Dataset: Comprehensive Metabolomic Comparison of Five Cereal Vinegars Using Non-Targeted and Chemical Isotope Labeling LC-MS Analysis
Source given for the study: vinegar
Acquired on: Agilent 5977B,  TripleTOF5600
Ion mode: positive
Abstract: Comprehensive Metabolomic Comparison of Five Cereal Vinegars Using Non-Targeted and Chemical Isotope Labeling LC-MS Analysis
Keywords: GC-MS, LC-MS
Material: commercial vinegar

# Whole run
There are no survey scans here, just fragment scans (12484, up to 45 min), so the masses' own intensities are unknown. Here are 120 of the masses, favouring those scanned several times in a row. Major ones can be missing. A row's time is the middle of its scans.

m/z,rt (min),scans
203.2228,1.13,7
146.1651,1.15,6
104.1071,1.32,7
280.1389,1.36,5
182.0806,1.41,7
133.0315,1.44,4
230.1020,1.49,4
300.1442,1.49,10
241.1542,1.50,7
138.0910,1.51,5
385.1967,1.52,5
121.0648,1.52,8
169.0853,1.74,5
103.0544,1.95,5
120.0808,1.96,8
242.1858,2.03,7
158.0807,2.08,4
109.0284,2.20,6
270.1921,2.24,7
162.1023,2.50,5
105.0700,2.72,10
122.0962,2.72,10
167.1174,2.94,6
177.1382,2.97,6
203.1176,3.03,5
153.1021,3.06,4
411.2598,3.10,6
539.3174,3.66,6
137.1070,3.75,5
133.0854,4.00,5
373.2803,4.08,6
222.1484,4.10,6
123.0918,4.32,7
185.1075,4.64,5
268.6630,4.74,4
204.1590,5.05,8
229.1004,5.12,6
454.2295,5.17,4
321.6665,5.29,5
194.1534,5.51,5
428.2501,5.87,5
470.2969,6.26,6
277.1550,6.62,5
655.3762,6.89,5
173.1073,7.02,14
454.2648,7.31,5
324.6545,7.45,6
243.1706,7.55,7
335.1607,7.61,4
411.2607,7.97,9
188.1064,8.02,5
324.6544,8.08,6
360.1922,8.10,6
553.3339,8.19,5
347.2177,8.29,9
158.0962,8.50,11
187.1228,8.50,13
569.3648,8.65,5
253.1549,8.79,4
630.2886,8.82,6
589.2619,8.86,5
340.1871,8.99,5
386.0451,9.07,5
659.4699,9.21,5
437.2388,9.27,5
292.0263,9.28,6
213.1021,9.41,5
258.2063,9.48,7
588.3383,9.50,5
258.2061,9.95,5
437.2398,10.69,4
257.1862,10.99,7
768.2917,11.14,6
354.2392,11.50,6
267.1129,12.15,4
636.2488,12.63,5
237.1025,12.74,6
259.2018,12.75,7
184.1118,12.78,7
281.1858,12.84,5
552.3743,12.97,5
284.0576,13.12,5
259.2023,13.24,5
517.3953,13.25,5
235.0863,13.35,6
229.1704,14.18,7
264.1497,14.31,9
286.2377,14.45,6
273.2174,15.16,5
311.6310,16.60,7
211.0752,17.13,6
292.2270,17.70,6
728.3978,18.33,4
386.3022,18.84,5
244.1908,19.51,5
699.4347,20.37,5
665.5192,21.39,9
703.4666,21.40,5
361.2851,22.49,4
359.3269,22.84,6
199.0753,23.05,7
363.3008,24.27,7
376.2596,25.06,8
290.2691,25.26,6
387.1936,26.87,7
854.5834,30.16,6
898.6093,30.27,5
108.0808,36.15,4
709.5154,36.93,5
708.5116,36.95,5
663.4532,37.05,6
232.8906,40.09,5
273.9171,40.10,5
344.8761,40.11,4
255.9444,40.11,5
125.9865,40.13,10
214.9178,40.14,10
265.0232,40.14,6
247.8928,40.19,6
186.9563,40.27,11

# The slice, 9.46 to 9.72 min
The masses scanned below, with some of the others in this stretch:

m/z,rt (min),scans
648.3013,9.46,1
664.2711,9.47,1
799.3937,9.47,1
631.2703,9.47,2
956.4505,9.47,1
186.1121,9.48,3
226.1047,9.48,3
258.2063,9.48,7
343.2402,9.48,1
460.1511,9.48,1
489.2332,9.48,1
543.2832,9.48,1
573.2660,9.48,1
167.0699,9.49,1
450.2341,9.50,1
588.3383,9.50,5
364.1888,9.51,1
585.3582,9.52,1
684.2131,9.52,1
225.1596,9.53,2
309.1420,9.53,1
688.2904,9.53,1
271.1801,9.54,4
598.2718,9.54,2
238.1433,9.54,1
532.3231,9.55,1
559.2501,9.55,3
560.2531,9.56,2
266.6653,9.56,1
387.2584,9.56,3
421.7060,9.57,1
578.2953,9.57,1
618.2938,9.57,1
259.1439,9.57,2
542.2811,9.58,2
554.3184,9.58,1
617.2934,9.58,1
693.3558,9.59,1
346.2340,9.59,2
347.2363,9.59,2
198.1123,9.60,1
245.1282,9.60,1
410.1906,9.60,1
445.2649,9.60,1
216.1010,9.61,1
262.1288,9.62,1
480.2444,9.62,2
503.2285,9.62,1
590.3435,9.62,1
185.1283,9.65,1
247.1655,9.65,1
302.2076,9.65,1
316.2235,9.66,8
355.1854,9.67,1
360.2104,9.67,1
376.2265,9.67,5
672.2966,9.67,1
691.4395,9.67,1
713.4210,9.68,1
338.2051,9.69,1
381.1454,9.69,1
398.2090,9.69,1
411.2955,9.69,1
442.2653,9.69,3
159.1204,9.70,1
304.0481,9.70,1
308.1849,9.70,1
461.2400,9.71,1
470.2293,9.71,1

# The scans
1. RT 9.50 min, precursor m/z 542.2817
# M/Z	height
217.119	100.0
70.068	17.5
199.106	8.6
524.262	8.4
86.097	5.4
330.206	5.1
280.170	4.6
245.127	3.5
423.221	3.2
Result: Likely formula C24H39N5O9 ([M+H]+, ion C24H40N5O9+).
Assigned peaks: 86.097 C5H12N+; 217.119 C9H17N2O4+; 280.170 C19H22NO+; 330.206 C20H28NO3+

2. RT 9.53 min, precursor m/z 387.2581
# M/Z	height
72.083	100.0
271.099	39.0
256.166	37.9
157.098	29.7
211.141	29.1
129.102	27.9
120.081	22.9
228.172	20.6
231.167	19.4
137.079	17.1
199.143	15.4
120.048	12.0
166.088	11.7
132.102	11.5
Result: Best ion formula, uncertain: C18H35N4O5+. A better scan would help confirm this.
Assigned peaks: 120.081 C8H10N+; 129.102 C6H13N2O+; 132.102 C6H14NO2+; 157.098 C7H13N2O2+; 199.143 C10H19N2O2+; 211.141 C6H19N4O4+; 256.166 C12H22N3O3+

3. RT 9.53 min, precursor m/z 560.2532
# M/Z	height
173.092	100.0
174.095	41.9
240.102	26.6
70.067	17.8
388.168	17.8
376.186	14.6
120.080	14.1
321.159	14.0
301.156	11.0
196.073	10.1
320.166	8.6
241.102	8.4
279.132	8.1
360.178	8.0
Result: Likely formula C26H34N6O8 ([M+H]+, ion C26H35N6O8+). Class: Polypeptides. What was isolated is the M+1 isotope of that ion.

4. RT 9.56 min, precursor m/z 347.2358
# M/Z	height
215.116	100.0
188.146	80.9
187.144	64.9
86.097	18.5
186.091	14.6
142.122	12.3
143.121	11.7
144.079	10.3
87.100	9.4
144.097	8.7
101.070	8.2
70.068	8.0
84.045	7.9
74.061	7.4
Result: Likely formula C16H31N3O5 ([M+H]+, ion C16H32N3O5+). What was isolated is the M+1 isotope of that ion.

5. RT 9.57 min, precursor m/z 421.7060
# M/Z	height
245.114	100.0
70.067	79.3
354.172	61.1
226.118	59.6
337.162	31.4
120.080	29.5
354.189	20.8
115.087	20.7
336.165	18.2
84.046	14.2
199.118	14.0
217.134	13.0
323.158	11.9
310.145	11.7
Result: Small ions: 120.080 C8H10N+, 115.087 C5H11N2O+, 84.046 C4H6NO+.

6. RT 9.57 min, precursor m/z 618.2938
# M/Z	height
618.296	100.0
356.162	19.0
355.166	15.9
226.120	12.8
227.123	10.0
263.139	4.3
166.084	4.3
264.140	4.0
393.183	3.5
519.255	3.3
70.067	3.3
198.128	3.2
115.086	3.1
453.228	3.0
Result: Likely formula C29H40N6O9 ([M+H]+, ion C29H41N6O9+). Class: Polypeptides. What was isolated is the M+1 isotope of that ion.

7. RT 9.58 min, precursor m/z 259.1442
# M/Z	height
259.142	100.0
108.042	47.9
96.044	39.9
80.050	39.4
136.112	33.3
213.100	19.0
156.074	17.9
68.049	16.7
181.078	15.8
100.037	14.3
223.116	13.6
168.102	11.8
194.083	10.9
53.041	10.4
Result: Small ions: 136.112 C9H14N+, 80.050 C5H6N+, 68.049 C4H6N+.

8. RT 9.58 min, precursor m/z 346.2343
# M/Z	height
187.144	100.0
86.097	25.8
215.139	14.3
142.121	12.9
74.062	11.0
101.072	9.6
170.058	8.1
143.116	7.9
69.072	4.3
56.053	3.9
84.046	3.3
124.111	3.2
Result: [M+H]+ of C16H31N3O5; a weak lead is Thr-Ile-Leu, CCC(C)C(NC(=O)C(N)C(C)O)C(=O)NC(CC(C)C)C(=O)O or something close to it.
Assigned peaks: 86.097 C5H12N+; 101.072 C4H9N2O+; 187.144 C9H19N2O2+; 215.139 C10H19N2O3+
Ranked candidates for C16H31N3O5 [M+H]+: 0.05 Thr-Ile-Leu, CCC(C)C(NC(=O)C(N)C(C)O)C(=O)NC(CC(C)C)C(=O)O; 0.05 Thr-Ile-Ile, CCC(C)C(NC(=O)C(NC(=O)C(N)C(C)O)C(C)CC)C(=O)O; 0.05 Thr-Leu-Leu, CC(C)CC(NC(=O)C(CC(C)C)NC(=O)C(N)C(C)O)C(=O)O; 0.04 Thr-Leu-Ile, CCC(C)C(NC(=O)C(CC(C)C)NC(=O)C(N)C(C)O)C(=O)O; 0.81 not listed

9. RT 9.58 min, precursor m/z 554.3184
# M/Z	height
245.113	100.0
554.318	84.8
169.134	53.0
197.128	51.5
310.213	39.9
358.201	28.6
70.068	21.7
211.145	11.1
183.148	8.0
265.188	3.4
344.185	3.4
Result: Likely formula C26H43N5O8 ([M+H]+, ion C26H44N5O8+). Class: Polypeptides.
Assigned peaks: 169.134 C9H17N2O+; 197.128 C10H17N2O2+; 211.145 C11H19N2O2+; 245.113 C10H17N2O5+; 310.213 C16H28N3O3+; 358.201 C21H28NO4+; 554.318 C26H44N5O8+ (precursor)

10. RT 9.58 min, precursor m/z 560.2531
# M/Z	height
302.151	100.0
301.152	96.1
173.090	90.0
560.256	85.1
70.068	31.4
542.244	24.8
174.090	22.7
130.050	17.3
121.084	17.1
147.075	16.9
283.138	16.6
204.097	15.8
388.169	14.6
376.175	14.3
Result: Likely formula C26H34N6O8 ([M+H]+, ion C26H35N6O8+). What was isolated is the M+1 isotope of that ion.

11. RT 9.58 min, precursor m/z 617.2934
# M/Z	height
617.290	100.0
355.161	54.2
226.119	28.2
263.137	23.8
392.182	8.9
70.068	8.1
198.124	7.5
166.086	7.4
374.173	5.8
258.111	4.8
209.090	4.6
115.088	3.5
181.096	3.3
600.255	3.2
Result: Likely formula C29H40N6O9 ([M+H]+, ion C29H41N6O9+). Class: Polypeptides.
Assigned peaks: 166.086 C9H12NO2+; 198.124 C9H16N3O2+; 226.119 C10H16N3O3+; 355.161 C15H23N4O6+; 392.182 C19H26N3O6+; 617.290 C29H41N6O9+ (precursor)
Ranked candidates for C29H40N6O9 [M+H]+: 0.17 NC(=O)CCC(NC(=O)C1CCCN1)C(=O)NC(CCC(=O)O)C(=O)N1CCCC1C(=O)NC(Cc1ccccc1)C(=O)O (in silico); 0.83 not listed

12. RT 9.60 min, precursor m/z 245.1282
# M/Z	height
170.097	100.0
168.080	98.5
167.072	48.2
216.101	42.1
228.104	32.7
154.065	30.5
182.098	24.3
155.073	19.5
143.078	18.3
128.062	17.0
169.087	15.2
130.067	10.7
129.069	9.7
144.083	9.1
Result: Composition C14H17N2O2+; not identified further.
Assigned peaks: 128.062 C10H8+•; 154.065 C11H8N+ loss of C3H9NO2; 155.073 C11H9N+•; 167.072 C12H9N+•; 168.080 C12H10N+ loss of C2H7NO2; 169.087 C12H11N+•; 170.097 C12H12N+ loss of C2H5NO2; 216.101 C13H14NO2+ loss of CH3N; 228.104 C14H14NO2+ loss of NH3

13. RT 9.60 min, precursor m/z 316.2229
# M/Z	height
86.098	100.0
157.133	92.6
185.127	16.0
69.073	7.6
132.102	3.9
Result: Likely formula C15H29N3O4 ([M+H]+, ion C15H30N3O4+).
Assigned peaks: 86.098 C5H12N+; 157.133 C8H17N2O+
Ranked candidates for C15H29N3O4 [M+H]+: 0.08 Ala-Ile-Ile, CCC(C)C(NC(=O)C(NC(=O)C(C)N)C(C)CC)C(=O)O; 0.06 Ala-Ile-Leu, CCC(C)C(NC(=O)C(C)N)C(=O)NC(CC(C)C)C(=O)O; 0.05 Ala-Leu-Ile, CCC(C)C(NC(=O)C(CC(C)C)NC(=O)C(C)N)C(=O)O; 0.03 Ala-Leu-Leu, CC(C)CC(NC(=O)C(CC(C)C)NC(=O)C(C)N)C(=O)O; 0.78 not listed

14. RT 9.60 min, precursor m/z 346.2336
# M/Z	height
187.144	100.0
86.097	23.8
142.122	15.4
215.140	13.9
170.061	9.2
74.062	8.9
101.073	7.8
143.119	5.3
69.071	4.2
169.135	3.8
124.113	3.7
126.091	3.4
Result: [M+H]+ of C16H31N3O5; a weak lead is Thr-Ile-Leu, CCC(C)C(NC(=O)C(N)C(C)O)C(=O)NC(CC(C)C)C(=O)O or something close to it. Class: Polypeptides.
Assigned peaks: 86.097 C5H12N+; 142.122 C8H16NO+; 143.119 C7H15N2O+; 170.061 C11H8NO+; 187.144 C9H19N2O2+; 215.140 C10H19N2O3+
Ranked candidates for C16H31N3O5 [M+H]+: 0.05 Thr-Ile-Leu, CCC(C)C(NC(=O)C(N)C(C)O)C(=O)NC(CC(C)C)C(=O)O; 0.05 Thr-Ile-Ile, CCC(C)C(NC(=O)C(NC(=O)C(N)C(C)O)C(C)CC)C(=O)O; 0.05 Thr-Leu-Leu, CC(C)CC(NC(=O)C(CC(C)C)NC(=O)C(N)C(C)O)C(=O)O; 0.04 Thr-Leu-Ile, CCC(C)C(NC(=O)C(CC(C)C)NC(=O)C(N)C(C)O)C(=O)O; 0.81 not listed

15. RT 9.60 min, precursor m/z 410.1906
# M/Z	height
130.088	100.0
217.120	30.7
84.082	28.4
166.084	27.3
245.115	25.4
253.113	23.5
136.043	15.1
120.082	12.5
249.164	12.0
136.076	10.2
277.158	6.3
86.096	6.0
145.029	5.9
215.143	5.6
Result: Likely formula C19H27N3O7 ([M+H]+, ion C19H28N3O7+).

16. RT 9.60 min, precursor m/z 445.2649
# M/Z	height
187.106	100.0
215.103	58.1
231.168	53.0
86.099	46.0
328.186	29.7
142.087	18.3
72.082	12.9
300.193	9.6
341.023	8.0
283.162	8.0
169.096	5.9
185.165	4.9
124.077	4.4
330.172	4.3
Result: Small ions: 142.087 C7H12NO2+, 72.082 C4H10N+.

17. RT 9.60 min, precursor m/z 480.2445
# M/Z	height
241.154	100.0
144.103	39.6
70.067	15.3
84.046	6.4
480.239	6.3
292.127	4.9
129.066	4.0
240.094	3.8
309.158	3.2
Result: Likely formula C22H33N5O7 ([M+H]+, ion C22H34N5O7+).
Assigned peaks: 144.103 C7H14NO2+; 241.154 C12H21N2O3+

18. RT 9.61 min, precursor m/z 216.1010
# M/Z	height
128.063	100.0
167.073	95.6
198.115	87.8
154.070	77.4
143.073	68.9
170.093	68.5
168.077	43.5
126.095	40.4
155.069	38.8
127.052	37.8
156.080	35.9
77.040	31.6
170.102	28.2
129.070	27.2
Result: Likely formula C13H13NO2 ([M+H]+, ion C13H14NO2+).

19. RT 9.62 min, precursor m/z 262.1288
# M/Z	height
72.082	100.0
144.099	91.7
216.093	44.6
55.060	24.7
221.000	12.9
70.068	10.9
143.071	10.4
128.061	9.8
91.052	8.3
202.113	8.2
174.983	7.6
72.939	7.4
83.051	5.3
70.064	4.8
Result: Best ion formula, uncertain: C11H20NO6+. Another ion of the same compound would help confirm this. Much of the strong signal is not assigned to this ion.

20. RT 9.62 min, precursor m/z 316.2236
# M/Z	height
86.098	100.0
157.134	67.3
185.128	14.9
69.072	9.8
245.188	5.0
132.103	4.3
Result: Likely formula C15H29N3O4 ([M+H]+, ion C15H30N3O4+).

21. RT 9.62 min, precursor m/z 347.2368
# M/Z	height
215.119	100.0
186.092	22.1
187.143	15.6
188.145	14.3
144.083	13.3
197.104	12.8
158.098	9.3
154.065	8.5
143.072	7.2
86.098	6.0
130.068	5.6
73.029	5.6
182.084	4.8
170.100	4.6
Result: Likely formula C16H31N3O5 ([M+H]+, ion C16H32N3O5+). What was isolated is the M+1 isotope of that ion.

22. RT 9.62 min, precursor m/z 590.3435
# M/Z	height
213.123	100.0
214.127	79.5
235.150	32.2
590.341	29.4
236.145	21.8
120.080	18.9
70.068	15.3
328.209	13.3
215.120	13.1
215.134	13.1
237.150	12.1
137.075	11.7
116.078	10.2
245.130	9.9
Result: Best ion formula, uncertain: C30H46N5O7+. What was isolated is the M+2 isotope of that ion.

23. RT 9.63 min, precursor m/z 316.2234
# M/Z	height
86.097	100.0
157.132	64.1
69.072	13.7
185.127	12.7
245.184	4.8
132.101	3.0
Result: Likely formula C15H29N3O4 ([M+H]+, ion C15H30N3O4+). A better scan would help confirm this.
Assigned peaks: 86.097 C5H12N+; 185.127 C9H17N2O2+

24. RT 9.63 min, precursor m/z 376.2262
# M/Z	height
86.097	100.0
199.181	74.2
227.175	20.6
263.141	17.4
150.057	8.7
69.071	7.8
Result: [M+H]+ of C17H33N3O4S; a weak lead is Leu-Ile-Met, CCC(C)C(NC(=O)C(N)CC(C)C)C(=O)NC(CCSC)C(=O)O or something close to it.
Assigned peaks: 86.097 C5H12N+; 199.181 C11H23N2O+; 227.175 C12H23N2O2+; 263.141 C11H23N2O3S+

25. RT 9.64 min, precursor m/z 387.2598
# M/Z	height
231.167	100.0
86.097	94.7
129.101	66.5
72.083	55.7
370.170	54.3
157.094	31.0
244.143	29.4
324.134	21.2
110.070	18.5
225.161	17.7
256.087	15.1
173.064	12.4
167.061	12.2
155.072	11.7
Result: Best ion formula, uncertain: C18H35N4O5+.

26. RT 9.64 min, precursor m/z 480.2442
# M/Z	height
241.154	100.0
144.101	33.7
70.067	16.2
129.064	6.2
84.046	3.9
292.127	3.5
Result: Likely formula C22H33N5O7 ([M+H]+, ion C22H34N5O7+).
Assigned peaks: 241.154 C12H21N2O3+

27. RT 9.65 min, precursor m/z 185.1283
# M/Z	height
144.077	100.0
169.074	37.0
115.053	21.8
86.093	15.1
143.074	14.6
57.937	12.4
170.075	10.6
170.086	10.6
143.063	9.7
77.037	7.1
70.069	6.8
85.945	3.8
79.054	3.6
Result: Best ion formula, uncertain: C9H17N2O2+. This spectrum alone may not be enough to confirm it. Much of the strong signal is not assigned to this ion.

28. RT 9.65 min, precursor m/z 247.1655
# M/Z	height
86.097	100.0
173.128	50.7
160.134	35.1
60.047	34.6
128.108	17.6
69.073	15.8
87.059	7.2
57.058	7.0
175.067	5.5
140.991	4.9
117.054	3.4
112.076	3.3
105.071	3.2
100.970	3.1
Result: Likely formula C11H22N2O4 ([M+H]+, ion C11H23N2O4+).
Assigned peaks: 86.097 C5H12N+; 160.134 C8H18NO2+ loss of C3H5NO2; 173.128 C8H17N2O2+ loss of C3H6O2
Ranked candidates for C11H22N2O4 [M+H]+: 0.19 CCOC(=O)C(NC(=O)C(N)CO)C(C)CC (in silico); 0.81 not listed

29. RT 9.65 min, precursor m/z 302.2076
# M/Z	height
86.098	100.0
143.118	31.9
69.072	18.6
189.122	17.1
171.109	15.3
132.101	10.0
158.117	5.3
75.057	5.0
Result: Composition C14H28N3O4+; not identified further. A better scan would help confirm this.

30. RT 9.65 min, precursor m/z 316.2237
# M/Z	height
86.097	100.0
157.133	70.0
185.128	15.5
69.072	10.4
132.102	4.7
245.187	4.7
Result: Likely formula C15H29N3O4 ([M+H]+, ion C15H30N3O4+).
Assigned peaks: 86.097 C5H12N+; 132.102 C6H14NO2+; 157.133 C8H17N2O+; 185.128 C9H17N2O2+; 245.187 C12H25N2O3+ loss of C3H5NO

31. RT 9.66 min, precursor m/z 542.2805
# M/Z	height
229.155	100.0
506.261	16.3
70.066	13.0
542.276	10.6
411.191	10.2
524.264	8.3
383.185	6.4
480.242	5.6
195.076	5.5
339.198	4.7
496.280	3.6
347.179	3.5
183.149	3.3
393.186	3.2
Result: Likely formula C24H39N5O9 ([M+H]+, ion C24H40N5O9+).
Assigned peaks: 195.076 C9H11N2O3+; 229.155 C11H21N2O3+; 506.261 C24H36N5O7+ loss of 2 H2O; 542.276 C24H40N5O9+ (precursor)
Ranked candidates for C24H39N5O9 [M+H]+: 0.09 CC(C)CC(NC(=O)C1CCCN1C(=O)C(CC(=O)O)NC(=O)C1CCCN1C(=O)C(N)C(C)O)C(=O)O (in silico); 0.06 CCC(C)C(NC(=O)C1CCCN1C(=O)C(CC(=O)O)NC(=O)C(NC(=O)C1CCCN1)C(C)O)C(=O)O (in silico); 0.85 not listed

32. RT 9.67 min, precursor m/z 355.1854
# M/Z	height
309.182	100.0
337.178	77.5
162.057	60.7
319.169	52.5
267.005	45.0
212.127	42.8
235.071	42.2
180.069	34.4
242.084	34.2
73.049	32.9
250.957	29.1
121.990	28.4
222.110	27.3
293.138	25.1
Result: Mass differences fit CH2O2 to 309.182.

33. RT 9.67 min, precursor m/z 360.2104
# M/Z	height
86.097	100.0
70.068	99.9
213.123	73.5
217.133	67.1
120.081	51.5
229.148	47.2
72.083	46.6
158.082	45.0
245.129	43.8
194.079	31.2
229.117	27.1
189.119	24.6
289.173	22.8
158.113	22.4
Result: Small ions: 120.081 C8H10N+, 86.097 C5H12N+.

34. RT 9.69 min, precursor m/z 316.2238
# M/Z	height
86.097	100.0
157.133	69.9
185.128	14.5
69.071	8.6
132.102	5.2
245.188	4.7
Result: Likely formula C15H29N3O4 ([M+H]+, ion C15H30N3O4+).
Assigned peaks: 69.071 C5H9+; 86.097 C5H12N+; 132.102 C6H14NO2+; 157.133 C8H17N2O+; 185.128 C9H17N2O2+; 245.188 C12H25N2O3+ loss of C3H5NO

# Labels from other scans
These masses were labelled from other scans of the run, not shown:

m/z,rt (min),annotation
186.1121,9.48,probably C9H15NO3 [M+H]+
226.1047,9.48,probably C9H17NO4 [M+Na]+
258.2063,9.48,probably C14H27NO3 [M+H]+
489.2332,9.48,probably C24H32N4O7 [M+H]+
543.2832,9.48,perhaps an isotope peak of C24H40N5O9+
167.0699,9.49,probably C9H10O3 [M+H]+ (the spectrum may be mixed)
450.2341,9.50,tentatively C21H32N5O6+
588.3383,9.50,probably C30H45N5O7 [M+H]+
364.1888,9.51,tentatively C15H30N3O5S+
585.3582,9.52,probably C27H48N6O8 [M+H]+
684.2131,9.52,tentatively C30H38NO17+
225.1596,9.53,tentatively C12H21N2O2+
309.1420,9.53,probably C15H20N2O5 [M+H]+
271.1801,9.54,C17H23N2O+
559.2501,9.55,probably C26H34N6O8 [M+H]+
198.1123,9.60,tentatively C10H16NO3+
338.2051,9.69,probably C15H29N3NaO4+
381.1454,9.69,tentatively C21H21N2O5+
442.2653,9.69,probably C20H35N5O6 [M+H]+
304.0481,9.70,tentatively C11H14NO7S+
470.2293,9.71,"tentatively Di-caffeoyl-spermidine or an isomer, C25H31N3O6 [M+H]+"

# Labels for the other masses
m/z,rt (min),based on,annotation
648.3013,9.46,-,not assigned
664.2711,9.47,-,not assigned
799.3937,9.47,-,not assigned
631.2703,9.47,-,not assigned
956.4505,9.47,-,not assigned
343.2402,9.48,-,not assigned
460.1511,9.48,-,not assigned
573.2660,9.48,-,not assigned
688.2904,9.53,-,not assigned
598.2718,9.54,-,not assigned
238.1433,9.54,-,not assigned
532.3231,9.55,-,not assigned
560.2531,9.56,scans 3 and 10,perhaps an isotope peak of C26H35N6O8+
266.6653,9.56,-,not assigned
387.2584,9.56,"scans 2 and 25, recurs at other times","tentatively C18H35N4O5+ (perhaps background, or a peak's tail)"
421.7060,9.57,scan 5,not assigned
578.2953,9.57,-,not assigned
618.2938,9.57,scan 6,perhaps an isotope peak of C29H41N6O9+
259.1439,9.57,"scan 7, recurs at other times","not assigned (perhaps background, or a peak's tail)"
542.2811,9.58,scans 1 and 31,probably C24H39N5O9 [M+H]+
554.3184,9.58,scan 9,probably C26H43N5O8 [M+H]+
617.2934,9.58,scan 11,probably C29H40N6O9 [M+H]+
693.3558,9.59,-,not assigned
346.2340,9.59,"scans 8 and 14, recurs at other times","tentatively Thr-Ile-Leu or an isomer, C16H31N3O5 [M+H]+ (perhaps background, or a peak's tail)"
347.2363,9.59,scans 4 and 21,perhaps an isotope peak of C16H32N3O5+
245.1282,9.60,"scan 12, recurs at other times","C14H17N2O2+ (perhaps background, or a peak's tail)"
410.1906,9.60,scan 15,probably C19H27N3O7 [M+H]+
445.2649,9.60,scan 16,not assigned
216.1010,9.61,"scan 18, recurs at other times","probably C13H13NO2 [M+H]+ (perhaps background, or a peak's tail)"
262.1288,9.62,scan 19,tentatively C11H20NO6+ (the spectrum may be mixed)
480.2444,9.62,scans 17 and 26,probably C22H33N5O7 [M+H]+
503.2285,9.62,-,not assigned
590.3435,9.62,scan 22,perhaps an isotope peak of C30H46N5O7+
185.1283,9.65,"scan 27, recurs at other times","tentatively C9H17N2O2+ (the spectrum may be mixed) (perhaps background, or a peak's tail)"
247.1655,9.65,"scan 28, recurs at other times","probably C11H22N2O4 [M+H]+ (perhaps background, or a peak's tail)"
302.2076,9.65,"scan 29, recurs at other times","probably C14H28N3O4+ (perhaps background, or a peak's tail)"
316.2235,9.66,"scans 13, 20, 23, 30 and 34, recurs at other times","probably C15H29N3O4 [M+H]+ (perhaps background, or a peak's tail)"
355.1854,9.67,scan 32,not assigned
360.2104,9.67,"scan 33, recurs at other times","not assigned (perhaps background, or a peak's tail)"
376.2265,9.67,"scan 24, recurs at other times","tentatively Leu-Ile-Met or an isomer, C17H33N3O4S [M+H]+ (perhaps background, or a peak's tail)"
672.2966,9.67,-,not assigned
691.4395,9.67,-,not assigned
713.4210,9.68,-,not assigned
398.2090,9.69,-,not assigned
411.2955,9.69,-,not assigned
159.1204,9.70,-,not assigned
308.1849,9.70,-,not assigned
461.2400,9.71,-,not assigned